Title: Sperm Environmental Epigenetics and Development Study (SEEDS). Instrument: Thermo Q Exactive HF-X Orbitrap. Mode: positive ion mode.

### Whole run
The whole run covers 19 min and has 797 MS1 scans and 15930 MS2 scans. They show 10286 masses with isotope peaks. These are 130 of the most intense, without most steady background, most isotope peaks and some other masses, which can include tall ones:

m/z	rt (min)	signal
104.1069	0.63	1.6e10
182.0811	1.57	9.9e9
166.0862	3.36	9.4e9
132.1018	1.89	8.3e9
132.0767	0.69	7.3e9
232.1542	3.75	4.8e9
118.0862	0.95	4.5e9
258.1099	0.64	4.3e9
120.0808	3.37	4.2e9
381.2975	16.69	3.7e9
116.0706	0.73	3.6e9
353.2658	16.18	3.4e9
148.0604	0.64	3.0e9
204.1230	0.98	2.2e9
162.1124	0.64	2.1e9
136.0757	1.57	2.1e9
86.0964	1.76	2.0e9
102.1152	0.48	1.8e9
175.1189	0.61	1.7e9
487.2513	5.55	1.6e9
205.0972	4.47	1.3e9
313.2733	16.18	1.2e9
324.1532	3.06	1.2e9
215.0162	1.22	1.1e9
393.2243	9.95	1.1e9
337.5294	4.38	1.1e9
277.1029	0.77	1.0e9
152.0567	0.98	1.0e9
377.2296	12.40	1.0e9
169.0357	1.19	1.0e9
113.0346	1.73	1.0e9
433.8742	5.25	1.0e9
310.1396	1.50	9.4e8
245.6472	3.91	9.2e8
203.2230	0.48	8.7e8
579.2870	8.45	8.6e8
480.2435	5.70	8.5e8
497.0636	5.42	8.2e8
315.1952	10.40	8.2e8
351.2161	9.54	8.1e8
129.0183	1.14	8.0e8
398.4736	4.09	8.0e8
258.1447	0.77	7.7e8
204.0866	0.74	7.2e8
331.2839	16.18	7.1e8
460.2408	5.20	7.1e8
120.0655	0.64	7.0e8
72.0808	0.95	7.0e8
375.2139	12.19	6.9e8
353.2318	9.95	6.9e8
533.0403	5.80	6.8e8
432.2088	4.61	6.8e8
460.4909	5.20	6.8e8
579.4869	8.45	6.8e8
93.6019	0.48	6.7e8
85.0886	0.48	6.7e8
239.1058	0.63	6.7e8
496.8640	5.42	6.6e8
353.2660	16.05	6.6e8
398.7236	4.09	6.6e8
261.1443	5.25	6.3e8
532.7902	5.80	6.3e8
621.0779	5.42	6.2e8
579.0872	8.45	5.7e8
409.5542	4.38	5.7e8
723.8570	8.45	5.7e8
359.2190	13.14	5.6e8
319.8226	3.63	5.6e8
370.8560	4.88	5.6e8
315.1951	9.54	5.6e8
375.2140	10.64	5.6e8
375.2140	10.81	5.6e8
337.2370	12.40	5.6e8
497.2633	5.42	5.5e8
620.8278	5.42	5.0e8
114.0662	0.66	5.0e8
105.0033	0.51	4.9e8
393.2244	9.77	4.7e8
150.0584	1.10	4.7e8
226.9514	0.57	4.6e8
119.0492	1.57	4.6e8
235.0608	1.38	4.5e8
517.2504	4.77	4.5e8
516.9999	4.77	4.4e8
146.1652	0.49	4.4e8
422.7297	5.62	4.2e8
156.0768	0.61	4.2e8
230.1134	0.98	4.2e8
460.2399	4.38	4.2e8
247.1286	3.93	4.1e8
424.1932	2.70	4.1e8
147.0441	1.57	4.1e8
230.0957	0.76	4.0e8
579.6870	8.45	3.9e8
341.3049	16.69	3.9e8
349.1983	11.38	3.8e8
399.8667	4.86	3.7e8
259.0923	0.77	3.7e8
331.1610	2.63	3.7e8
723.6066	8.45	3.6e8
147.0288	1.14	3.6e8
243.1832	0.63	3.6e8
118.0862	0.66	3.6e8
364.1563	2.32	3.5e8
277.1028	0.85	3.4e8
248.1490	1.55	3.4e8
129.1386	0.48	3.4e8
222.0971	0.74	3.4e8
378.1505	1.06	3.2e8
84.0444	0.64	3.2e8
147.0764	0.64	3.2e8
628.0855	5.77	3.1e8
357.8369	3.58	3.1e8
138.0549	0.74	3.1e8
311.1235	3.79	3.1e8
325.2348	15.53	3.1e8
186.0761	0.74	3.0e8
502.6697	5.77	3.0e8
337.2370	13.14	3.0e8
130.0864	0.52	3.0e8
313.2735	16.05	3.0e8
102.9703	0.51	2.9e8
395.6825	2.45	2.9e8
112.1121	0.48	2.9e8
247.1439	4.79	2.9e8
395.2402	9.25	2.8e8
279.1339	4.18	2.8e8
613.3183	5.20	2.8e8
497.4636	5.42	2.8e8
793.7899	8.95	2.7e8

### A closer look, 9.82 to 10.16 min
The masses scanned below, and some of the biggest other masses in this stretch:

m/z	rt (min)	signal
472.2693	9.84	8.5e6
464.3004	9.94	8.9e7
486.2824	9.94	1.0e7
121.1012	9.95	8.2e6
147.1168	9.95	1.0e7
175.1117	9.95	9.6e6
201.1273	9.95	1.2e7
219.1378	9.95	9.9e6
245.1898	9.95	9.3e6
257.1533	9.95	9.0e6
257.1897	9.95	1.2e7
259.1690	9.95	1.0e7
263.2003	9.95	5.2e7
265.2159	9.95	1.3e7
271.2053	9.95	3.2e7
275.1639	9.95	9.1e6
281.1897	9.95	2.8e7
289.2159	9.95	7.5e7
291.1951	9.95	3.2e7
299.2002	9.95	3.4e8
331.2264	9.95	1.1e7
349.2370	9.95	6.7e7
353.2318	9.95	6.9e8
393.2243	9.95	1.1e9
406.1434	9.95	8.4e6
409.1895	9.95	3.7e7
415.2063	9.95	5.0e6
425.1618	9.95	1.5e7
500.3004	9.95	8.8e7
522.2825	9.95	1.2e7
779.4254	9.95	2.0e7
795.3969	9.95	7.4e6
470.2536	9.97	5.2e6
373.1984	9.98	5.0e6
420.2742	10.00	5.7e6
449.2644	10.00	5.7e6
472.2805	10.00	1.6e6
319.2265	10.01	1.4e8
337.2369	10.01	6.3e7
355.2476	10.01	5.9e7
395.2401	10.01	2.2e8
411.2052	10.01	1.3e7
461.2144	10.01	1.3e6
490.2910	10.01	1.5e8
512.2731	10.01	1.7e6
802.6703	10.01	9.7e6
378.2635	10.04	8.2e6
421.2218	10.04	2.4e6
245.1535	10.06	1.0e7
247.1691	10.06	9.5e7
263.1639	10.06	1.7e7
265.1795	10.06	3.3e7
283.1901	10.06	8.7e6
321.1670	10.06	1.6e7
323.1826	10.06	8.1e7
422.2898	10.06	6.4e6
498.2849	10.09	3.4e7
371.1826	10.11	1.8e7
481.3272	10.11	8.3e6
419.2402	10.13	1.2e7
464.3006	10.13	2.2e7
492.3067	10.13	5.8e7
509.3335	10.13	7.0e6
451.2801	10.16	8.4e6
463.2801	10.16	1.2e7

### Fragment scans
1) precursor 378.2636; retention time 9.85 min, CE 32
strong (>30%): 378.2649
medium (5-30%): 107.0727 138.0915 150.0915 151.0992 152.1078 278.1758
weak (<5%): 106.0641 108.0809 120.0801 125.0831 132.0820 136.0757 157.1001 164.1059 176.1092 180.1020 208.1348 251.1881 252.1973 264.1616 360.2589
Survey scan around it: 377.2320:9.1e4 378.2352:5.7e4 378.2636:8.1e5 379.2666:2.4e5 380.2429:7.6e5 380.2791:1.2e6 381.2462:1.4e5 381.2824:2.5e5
The ion is C22H36NO4+. Estimated probability 0.98.
Peaks:
  378.2649 precursor
  278.1758 C16H24NO3+
  180.1020 C10H14NO2+
  152.1078 C9H14NO+
  151.0992 C9H13NO+•
  150.0915 C9H12NO+
  138.0915 C8H12NO+
  136.0757 C8H10NO+
  120.0801 C8H10N+
  108.0809 C7H10N+
  107.0727 C7H9N+•

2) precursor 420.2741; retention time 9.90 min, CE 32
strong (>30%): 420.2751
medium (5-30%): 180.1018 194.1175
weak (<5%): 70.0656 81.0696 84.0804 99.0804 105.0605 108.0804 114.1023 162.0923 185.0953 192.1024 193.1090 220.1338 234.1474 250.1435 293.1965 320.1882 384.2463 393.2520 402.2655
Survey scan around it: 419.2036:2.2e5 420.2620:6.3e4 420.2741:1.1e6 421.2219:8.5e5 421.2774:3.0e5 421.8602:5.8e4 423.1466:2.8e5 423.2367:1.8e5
The ion is C24H38NO5+. Estimated probability 0.96.
Possible structures for C24H37NO5 [M+H]+ (probability):
  COC(=O)C1CC23CN(C)CC(CCC4=C2C1CC4)C31COC(O)(C(C)C)C(O)C1 (7%)
  COC(=O)C1CC23CN(C)CC(CC(O)C4=C2C1CC4)C31CCC(O)(C(C)C)OC1 (4%)
  not listed (89%)
Peaks:
  420.2751 precursor
  402.2655 C24H36NO4+ (H2O lost)
  250.1435 C14H20NO3+
  220.1338 C13H18NO2+
  194.1175 C11H16NO2+
  193.1090 C11H15NO2+•
  192.1024 C11H14NO2+
  185.0953 C13H13O+
  180.1018 C10H14NO2+
  162.0923 C10H12NO+
  108.0804 C7H10N+
  99.0804 C6H11O+
  84.0804 C5H10N+
  81.0696 C6H9+
  70.0656 C4H8N+

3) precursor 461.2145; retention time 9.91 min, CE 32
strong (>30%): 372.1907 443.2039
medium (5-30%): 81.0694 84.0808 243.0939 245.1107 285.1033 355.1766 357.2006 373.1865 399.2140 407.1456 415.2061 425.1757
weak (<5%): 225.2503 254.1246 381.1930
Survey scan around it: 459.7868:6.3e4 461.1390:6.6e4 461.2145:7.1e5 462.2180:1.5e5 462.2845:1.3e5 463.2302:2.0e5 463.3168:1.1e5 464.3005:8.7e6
Losses from the precursor: H2O to 443.2039. Small ions: 84.0808 C5H10N+, 81.0694 C6H9+.

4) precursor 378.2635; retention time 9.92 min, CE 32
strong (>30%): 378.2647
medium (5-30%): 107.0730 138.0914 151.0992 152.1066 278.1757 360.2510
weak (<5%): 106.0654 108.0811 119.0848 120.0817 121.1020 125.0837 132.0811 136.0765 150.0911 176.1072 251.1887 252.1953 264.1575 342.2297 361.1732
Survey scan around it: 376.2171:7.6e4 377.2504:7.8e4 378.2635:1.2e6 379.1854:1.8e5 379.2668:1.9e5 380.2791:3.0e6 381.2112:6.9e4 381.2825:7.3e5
The ion is C22H36NO4+. Estimated probability 0.98.
Peaks:
  378.2647 precursor
  278.1757 C16H24NO3+
  252.1953 C15H26NO2+
  176.1072 C11H14NO+
  152.1066 C9H14NO+
  151.0992 C9H13NO+•
  150.0911 C9H12NO+
  138.0914 C8H12NO+
  136.0765 C8H10NO+
  120.0817 C8H10N+
  108.0811 C7H10N+
  107.0730 C7H9N+•
  106.0654 C7H8N+

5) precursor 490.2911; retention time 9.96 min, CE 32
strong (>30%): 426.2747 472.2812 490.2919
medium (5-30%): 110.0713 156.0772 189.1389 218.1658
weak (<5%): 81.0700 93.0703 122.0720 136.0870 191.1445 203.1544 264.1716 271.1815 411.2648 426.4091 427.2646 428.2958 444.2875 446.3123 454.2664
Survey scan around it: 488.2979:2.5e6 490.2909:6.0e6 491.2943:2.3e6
Likely formula C26H39N3O6 ([M+H]+, ion C26H40N3O6+). Estimated probability 0.74.
Peaks:
  490.2919 precursor
  472.2812 C26H38N3O5+ (H2O lost)
  426.2747 C25H36N3O3+ (CH2O2 + H2O lost)
  218.1658 C13H20N3+
  189.1389 C12H17N2+
  156.0772 C6H10N3O2+
  110.0713 C5H8N3+

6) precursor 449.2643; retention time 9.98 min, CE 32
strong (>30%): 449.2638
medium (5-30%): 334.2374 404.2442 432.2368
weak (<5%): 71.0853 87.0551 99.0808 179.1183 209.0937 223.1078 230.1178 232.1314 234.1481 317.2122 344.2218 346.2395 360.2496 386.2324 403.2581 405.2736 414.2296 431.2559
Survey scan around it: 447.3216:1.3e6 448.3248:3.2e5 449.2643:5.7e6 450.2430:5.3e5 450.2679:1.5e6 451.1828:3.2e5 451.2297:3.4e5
Likely formula C24H36N2O6 ([M+H]+, ion C24H37N2O6+). Estimated probability 0.81.
Peaks:
  449.2638 precursor
  432.2368 C24H34NO6+ (NH3 lost)
  431.2559 C24H35N2O5+ (H2O lost)
  405.2736 C23H37N2O4+ (CO2 lost)
  404.2442 C23H34NO5+ (CH3NO lost)
  403.2581 C23H35N2O4+ (CH2O2 lost)
  386.2324 C23H32NO4+ (CH5NO2 lost)
  344.2218 C21H30NO3+
  334.2374 C20H32NO3+
  317.2122 C20H29O3+
  234.1481 C14H20NO2+
  230.1178 C14H16NO2+
  223.1078 C11H15N2O3+
  179.1183 C10H15N2O+
  99.0808 C6H11O+
  87.0551 C3H7N2O+
  71.0853 C5H11+

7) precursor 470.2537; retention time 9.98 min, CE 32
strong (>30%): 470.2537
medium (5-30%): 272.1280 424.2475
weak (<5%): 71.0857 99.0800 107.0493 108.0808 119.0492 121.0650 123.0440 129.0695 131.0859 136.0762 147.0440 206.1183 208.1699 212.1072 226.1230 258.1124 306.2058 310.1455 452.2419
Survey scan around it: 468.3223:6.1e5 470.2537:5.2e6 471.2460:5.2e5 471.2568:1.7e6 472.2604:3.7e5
The ion is C27H36NO6+. Estimated probability 0.99.
Peaks:
  470.2537 precursor
  452.2419 C27H34NO5+ (H2O lost)
  424.2475 C26H34NO4+ (CH2O2 lost)
  306.2058 C18H28NO3+
  272.1280 C16H18NO3+
  258.1124 C15H16NO3+
  226.1230 C15H16NO+
  212.1072 C14H14NO+
  208.1699 C13H22NO+
  206.1183 C12H16NO2+
  147.0440 C9H7O2+
  136.0762 C8H10NO+
  131.0859 C10H11+
  129.0695 C10H9+
  123.0440 C7H7O2+
  121.0650 C8H9O+
  119.0492 C8H7O+
  108.0808 C7H10N+
  107.0493 C7H7O+
  99.0800 C6H11O+
  71.0857 C5H11+

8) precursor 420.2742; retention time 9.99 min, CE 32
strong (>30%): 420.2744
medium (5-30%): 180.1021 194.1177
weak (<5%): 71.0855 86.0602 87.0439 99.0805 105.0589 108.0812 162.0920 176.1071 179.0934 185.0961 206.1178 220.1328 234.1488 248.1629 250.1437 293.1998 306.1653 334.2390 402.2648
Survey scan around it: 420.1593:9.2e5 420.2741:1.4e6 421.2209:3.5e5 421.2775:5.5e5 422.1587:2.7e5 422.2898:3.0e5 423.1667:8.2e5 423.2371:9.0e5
Best ion formula, uncertain: C24H38NO5+. Estimated probability 0.65.
Peaks:
  420.2744 precursor
  402.2648 C24H36NO4+ (H2O lost)
  334.2390 C20H32NO3+ (C4H6O2 lost)
  250.1437 C14H20NO3+
  234.1488 C14H20NO2+
  220.1328 C13H18NO2+
  194.1177 C11H16NO2+
  185.0961 C13H13O+
  180.1021 C10H14NO2+
  176.1071 C11H14NO+
  162.0920 C10H12NO+
  108.0812 C7H10N+
  99.0805 C6H11O+
  87.0439 C4H7O2+
  71.0855 C5H11+

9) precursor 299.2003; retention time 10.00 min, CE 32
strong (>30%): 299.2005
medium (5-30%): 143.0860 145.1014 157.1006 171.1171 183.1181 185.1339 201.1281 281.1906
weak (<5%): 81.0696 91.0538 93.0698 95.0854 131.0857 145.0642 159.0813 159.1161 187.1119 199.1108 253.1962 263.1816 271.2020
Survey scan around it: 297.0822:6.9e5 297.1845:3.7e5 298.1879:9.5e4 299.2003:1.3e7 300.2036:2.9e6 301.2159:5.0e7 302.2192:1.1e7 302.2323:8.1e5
The ion is C20H27O2+. Estimated probability 1.00.
Possible structures for C20H30O4 [M+H-2H2O]+ (probability):
  Prostaglandin J2, CCCCCC(O)C=CC1C(=O)C=CC1CC=CCCCC(=O)O (12%)
  not listed (88%)
Peaks:
  299.2005 precursor
  281.1906 C20H25O+ (H2O lost)
  253.1962 C19H25+ (CH2O2 lost)
  201.1281 C14H17O+ (C6H10O lost)
  187.1119 C13H15O+
  171.1171 C13H15+
  159.1161 C12H15+
  159.0813 C11H11O+
  157.1006 C12H13+
  145.1014 C11H13+
  145.0642 C10H9O+
  143.0860 C11H11+
  131.0857 C10H11+
  95.0854 C7H11+
  93.0698 C7H9+
  91.0538 C7H7+
  81.0696 C6H9+

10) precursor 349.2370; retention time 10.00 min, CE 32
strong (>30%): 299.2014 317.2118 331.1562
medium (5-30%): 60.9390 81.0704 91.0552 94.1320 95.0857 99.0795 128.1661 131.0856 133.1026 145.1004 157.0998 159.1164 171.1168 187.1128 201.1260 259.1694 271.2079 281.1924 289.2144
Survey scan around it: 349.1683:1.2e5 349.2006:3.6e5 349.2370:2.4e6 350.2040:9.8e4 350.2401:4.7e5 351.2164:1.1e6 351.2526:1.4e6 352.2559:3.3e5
Best ion formula, uncertain: C21H33O4+. This scan alone may not settle the call. Estimated probability 0.83.
Peaks:
  317.2118 C20H29O3+ (CH4O lost)
  299.2014 C20H27O2+
  259.1694 C17H23O2+ (C4H10O2 lost)
  187.1128 C13H15O+
  171.1168 C13H15+
  159.1164 C12H15+
  145.1004 C11H13+
  131.0856 C10H11+
  95.0857 C7H11+
  91.0552 C7H7+
  81.0704 C6H9+

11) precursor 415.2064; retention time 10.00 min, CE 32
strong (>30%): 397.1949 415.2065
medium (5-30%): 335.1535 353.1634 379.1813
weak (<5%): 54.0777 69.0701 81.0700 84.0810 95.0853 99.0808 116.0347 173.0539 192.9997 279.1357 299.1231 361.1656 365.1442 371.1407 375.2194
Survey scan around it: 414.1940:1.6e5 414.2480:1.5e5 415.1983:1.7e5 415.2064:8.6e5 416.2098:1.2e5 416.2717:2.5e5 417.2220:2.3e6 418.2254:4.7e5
Unassigned.

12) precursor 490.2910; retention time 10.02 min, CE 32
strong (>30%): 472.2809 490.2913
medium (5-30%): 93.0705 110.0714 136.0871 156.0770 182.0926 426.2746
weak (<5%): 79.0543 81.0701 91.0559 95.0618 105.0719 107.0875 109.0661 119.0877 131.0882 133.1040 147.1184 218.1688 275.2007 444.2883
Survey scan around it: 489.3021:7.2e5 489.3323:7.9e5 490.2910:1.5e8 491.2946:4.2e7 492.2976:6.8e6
The ion is C26H40N3O6+. Estimated probability 0.99.
Peaks:
  490.2913 precursor
  472.2809 C26H38N3O5+ (H2O lost)
  426.2746 C25H36N3O3+ (CH2O2 + H2O lost)
  275.2007 C18H27O2+
  182.0926 C8H12N3O2+
  156.0770 C6H10N3O2+
  136.0871 C7H10N3+
  110.0714 C5H8N3+
  93.0705 C7H9+
  81.0701 C6H9+

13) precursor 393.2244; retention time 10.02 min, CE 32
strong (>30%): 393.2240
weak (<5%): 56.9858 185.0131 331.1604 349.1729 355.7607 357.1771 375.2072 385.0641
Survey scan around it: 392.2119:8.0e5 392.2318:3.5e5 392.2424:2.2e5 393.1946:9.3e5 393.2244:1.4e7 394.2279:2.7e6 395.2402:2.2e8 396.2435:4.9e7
The ion is C20H34NaO6+. This scan alone may not settle the call.

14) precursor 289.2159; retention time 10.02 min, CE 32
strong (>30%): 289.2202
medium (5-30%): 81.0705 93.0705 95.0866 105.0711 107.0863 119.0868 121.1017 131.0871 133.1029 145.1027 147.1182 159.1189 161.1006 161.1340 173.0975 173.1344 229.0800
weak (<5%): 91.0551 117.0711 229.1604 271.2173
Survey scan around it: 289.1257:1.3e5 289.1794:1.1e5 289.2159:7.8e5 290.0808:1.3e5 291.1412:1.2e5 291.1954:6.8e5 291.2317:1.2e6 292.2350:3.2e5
Small ions: 121.1017 C9H13+, 93.0705 C7H9+, 81.0705 C6H9+.

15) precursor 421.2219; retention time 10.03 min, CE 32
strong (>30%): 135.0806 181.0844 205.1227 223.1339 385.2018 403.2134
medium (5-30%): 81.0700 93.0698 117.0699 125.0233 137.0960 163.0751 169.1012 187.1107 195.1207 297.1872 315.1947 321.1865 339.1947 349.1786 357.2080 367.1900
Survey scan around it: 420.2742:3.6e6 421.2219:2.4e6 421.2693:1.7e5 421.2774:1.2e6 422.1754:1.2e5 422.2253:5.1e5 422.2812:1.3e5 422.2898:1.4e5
The ion is C23H33O7+. Estimated probability 0.92.
Peaks:
  385.2018 C23H29O5+ (2 H2O lost)
  367.1900 C23H27O4+ (3 H2O lost)
  339.1947 C22H27O3+
  315.1947 C20H27O3+
  223.1339 C13H19O3+
  205.1227 C13H17O2+
  169.1012 C13H13+
  163.0751 C10H11O2+
  137.0960 C9H13O+
  135.0806 C9H11O+
  125.0233 C6H5O3+
  117.0699 C9H9+
  93.0698 C7H9+
  81.0700 C6H9+

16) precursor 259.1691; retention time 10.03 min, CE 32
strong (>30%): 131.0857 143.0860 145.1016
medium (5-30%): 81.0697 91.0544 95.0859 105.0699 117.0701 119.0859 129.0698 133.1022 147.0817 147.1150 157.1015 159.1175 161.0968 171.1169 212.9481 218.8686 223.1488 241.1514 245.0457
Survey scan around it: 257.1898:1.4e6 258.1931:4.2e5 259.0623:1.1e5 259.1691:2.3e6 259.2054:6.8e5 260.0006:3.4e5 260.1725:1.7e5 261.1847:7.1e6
Ranked ion formulas (unconfirmed): C17H23O2+, score 0.88. Assuming C17H23O2+: fragment formulas: 223.1488 C17H19+, 171.1169 C13H15+, 161.0968 C11H13O+, 159.1175 C12H15+, 157.1015 C12H13+, 145.1016 C11H13+, 143.0860 C11H11+, 133.1022 C10H13+, 131.0857 C10H11+, 129.0698 C10H9+, 119.0859 C9H11+, 117.0701 C9H9+, 105.0699 C8H9+, 95.0859 C7H11+, 91.0544 C7H7+, 81.0697 C6H9+. Losses from the precursor: 2 H2O to 223.1488.

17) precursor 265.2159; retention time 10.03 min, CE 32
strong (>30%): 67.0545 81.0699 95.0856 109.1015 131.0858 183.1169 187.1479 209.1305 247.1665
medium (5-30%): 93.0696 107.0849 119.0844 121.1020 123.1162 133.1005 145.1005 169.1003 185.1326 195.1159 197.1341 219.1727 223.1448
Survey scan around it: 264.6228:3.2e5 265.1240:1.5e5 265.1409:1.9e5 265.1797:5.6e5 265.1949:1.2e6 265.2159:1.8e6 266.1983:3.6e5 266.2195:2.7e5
The ion is C17H29O2+. Estimated probability 0.99.
Peaks:
  187.1479 C14H19+
  185.1326 C14H17+
  145.1005 C11H13+
  133.1005 C10H13+
  131.0858 C10H11+
  123.1162 C9H15+
  121.1020 C9H13+
  109.1015 C8H13+
  107.0849 C8H11+
  95.0856 C7H11+
  93.0696 C7H9+
  81.0699 C6H9+
  67.0545 C5H7+

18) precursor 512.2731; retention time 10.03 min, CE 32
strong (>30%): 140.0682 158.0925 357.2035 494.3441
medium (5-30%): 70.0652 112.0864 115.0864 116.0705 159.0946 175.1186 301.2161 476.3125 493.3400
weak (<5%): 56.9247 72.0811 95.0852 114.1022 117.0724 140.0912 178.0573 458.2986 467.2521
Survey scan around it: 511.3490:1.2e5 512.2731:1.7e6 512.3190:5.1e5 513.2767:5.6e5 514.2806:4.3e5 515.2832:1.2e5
Appears at about the same time as scan 5, and together they fit one molecule, C26H39N3O6, as [M+H]+ there and [M+Na]+ here. So this ion is probably C26H39N3NaO6+.
Peaks:
  467.2521 C25H36N2NaO5+ (CH3NO lost)
  301.2161 C20H29O2+
  158.0925 C6H12N3O2+
  140.0682 C5H11NNaO2+
  116.0705 C5H10NO2+
  115.0864 C5H11N2O+
  114.1022 C5H12N3+
  112.0864 C5H10N3+
  72.0811 C4H10N+
  70.0652 C4H8N+

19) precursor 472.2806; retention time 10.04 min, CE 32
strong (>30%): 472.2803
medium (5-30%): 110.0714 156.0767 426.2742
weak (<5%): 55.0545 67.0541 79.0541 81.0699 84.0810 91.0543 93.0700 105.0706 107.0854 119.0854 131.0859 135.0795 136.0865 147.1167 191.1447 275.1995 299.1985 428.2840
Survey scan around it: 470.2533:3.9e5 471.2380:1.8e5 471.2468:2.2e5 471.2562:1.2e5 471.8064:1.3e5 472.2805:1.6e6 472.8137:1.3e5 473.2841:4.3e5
Elutes with scan 5, and the two masses fit one molecule, C26H39N3O6, as [M+H]+ there and [M+H-H2O]+ here. So this ion is probably C26H38N3O5+.
Peaks:
  472.2803 precursor
  426.2742 C25H36N3O3+ (CH2O2 lost)
  299.1985 C18H25N3O+•
  275.1995 C16H25N3O+•
  156.0767 C6H10N3O2+
  147.1167 C11H15+
  136.0865 C7H10N3+
  135.0795 C7H9N3+•
  131.0859 C10H11+
  119.0854 C9H11+
  110.0714 C5H8N3+
  107.0854 C8H11+
  105.0706 C8H9+
  93.0700 C7H9+
  91.0543 C7H7+
  84.0810 C5H10N+
  81.0699 C6H9+
  79.0541 C6H7+
  67.0541 C5H7+
  55.0545 C4H7+

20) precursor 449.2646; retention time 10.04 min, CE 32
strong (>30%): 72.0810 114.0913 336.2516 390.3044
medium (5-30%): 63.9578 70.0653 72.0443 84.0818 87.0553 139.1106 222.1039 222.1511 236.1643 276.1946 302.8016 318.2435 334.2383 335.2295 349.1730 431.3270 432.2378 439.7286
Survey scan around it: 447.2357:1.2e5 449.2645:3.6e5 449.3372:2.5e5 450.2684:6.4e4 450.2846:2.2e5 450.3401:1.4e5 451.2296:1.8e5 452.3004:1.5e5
The ion is C24H37N2O6+. This scan alone may not settle the call.

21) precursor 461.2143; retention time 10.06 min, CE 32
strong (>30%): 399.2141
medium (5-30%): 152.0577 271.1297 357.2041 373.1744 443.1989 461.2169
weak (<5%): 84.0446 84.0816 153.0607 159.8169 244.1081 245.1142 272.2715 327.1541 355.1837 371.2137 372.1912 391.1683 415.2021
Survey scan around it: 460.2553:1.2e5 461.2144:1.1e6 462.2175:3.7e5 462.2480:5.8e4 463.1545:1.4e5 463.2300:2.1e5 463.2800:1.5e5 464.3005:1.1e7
Best ion formula, uncertain: C23H34NaO8+. Another ion of the same compound would help confirm this. Estimated probability 0.65.
Peaks:
  461.2169 precursor
  399.2141 C22H32NaO5+ (CH2O3 lost)
  357.2041 C20H30NaO4+
  271.1297 C15H20NaO3+

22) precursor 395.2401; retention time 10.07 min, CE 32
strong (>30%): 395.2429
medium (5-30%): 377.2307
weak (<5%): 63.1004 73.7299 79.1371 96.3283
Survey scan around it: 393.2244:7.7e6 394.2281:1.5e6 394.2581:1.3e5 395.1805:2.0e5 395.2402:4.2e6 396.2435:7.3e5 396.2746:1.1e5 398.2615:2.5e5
The ion is C20H36NaO6+. This scan alone may not settle the call. Estimated probability 0.95.
Peaks:
  395.2429 precursor
  377.2307 C20H34NaO5+ (H2O lost)

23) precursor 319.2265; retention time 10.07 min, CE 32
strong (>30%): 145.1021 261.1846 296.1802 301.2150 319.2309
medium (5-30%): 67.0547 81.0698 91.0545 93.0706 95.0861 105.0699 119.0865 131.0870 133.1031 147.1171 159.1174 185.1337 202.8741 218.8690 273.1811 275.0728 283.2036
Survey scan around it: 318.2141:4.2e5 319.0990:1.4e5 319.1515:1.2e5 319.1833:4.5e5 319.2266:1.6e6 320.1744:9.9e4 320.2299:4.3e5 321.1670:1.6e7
Losses from the precursor: H2O to 301.2150. Small ions: 159.1174 C12H15+, 147.1171 C11H15+, 105.0699 C8H9+, 95.0861 C7H11+, 91.0545 C7H7+, 81.0698 C6H9+, 67.0547 C5H7+. Possible markers: 91.0545 (benzyl or tropylium).

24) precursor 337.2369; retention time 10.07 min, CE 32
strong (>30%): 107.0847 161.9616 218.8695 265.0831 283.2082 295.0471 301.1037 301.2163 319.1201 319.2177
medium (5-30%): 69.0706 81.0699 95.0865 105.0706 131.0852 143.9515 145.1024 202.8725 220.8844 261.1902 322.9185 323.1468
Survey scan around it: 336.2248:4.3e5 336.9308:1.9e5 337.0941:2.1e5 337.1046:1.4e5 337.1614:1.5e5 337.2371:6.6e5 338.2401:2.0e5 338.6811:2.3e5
The ion is C20H33O4+. Some main peaks are unassigned, so the spectrum may be mixed. The spectrum may be mixed.

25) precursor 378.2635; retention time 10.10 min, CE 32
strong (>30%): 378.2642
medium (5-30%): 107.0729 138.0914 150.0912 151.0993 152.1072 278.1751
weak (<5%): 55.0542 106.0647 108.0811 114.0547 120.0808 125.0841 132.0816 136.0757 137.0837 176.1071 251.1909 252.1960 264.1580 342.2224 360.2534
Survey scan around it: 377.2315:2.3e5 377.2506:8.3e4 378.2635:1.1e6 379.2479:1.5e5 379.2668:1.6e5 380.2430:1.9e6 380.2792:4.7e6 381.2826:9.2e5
The ion is C22H36NO4+. Estimated probability 0.98.
Peaks:
  378.2642 precursor
  360.2534 C22H34NO3+ (H2O lost)
  278.1751 C16H24NO3+
  252.1960 C15H26NO2+
  176.1071 C11H14NO+
  152.1072 C9H14NO+
  151.0993 C9H13NO+•
  150.0912 C9H12NO+
  138.0914 C8H12NO+
  120.0808 C8H10N+
  114.0547 C5H8NO2+
  108.0811 C7H10N+
  107.0729 C7H9N+•

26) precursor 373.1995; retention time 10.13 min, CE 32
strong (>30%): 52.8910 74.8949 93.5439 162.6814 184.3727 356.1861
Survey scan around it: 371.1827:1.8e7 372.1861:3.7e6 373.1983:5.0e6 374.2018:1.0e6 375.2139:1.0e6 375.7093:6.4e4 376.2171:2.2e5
The ion is C20H30NaO5+. This scan alone may not settle the call. Some main peaks are unassigned, so the spectrum may be mixed.

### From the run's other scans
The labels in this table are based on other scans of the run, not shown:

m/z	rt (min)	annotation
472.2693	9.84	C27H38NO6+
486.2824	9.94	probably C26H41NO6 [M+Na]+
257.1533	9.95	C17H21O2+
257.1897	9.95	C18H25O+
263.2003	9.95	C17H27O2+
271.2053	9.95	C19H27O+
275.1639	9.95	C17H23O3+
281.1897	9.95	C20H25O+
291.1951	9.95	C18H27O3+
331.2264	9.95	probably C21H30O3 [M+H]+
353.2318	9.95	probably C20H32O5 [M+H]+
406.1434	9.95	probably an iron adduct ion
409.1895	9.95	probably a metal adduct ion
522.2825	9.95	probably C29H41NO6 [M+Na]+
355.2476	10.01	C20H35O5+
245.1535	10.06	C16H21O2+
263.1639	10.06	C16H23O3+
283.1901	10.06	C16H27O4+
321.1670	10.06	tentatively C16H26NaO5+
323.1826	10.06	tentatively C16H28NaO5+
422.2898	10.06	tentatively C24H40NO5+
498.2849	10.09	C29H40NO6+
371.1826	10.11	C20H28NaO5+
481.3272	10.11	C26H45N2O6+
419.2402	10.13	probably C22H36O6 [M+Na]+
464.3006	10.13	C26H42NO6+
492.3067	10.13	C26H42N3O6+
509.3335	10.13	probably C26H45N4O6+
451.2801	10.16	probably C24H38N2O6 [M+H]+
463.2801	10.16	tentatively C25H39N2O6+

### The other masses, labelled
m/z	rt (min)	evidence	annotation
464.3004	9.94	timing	probably [M+H]+ of the molecule that gives 486.2824 (C26H41NO6)
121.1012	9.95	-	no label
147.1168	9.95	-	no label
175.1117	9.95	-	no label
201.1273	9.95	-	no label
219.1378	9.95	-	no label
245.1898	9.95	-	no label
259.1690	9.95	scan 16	no label
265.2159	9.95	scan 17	C17H29O2+
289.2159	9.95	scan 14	no label
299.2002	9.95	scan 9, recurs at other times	C20H27O2+ (perhaps background, or a peak's tail)
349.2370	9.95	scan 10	tentatively C21H33O4+
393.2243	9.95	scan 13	probably C20H34NaO6+
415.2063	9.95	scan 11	no label
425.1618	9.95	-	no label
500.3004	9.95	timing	probably [M+H]+ of the molecule that gives 522.2825 (C29H41NO6)
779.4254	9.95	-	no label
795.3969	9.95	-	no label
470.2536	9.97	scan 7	C27H36NO6+
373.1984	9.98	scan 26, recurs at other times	probably C20H30NaO5+ (the spectrum may be mixed) (perhaps background, or a peak's tail)
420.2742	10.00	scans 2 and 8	C24H38NO5+
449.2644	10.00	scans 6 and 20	probably C24H36N2O6 [M+H]+
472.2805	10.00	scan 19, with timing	probably [M+H-H2O]+ of the molecule that gives 490.2910 (C26H39N3O6)
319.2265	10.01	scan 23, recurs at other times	no label (perhaps background, or a peak's tail)
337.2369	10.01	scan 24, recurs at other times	probably C20H33O4+ (the spectrum may be mixed) (perhaps background, or a peak's tail)
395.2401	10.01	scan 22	probably C20H36NaO6+
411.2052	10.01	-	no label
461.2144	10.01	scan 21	tentatively C23H34NaO8+
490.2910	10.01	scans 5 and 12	probably C26H39N3O6 [M+H]+
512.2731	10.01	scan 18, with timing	probably [M+Na]+ of the molecule that gives 490.2910 (C26H39N3O6)
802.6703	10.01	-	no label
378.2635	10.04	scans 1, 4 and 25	C22H36NO4+
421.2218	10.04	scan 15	C23H33O7+
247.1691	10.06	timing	probably [M+H-2H2O]+ of the molecule that gives 283.1901 (C16H26O4)
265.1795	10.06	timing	probably [M+H-H2O]+ of the molecule that gives 283.1901 (C16H26O4)

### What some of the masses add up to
- At 9.94 min, 2 masses probably come from one molecule, C26H41NO6: 486.2824 [M+Na]+ and 464.3004 [M+H]+.
- At 9.95 min, 2 masses probably come from one molecule, C29H41NO6: 522.2825 [M+Na]+ and 500.3004 [M+H]+.
- At 10.01 min, 3 masses probably come from one molecule, C26H39N3O6: 490.2910 [M+H]+, 512.2731 [M+Na]+ and 472.2805 [M+H-H2O]+.
- At 10.06 min, 3 masses probably come from one molecule, C16H26O4: 283.1901 [M+H]+, 265.1795 [M+H-H2O]+ and 247.1691 [M+H-2H2O]+.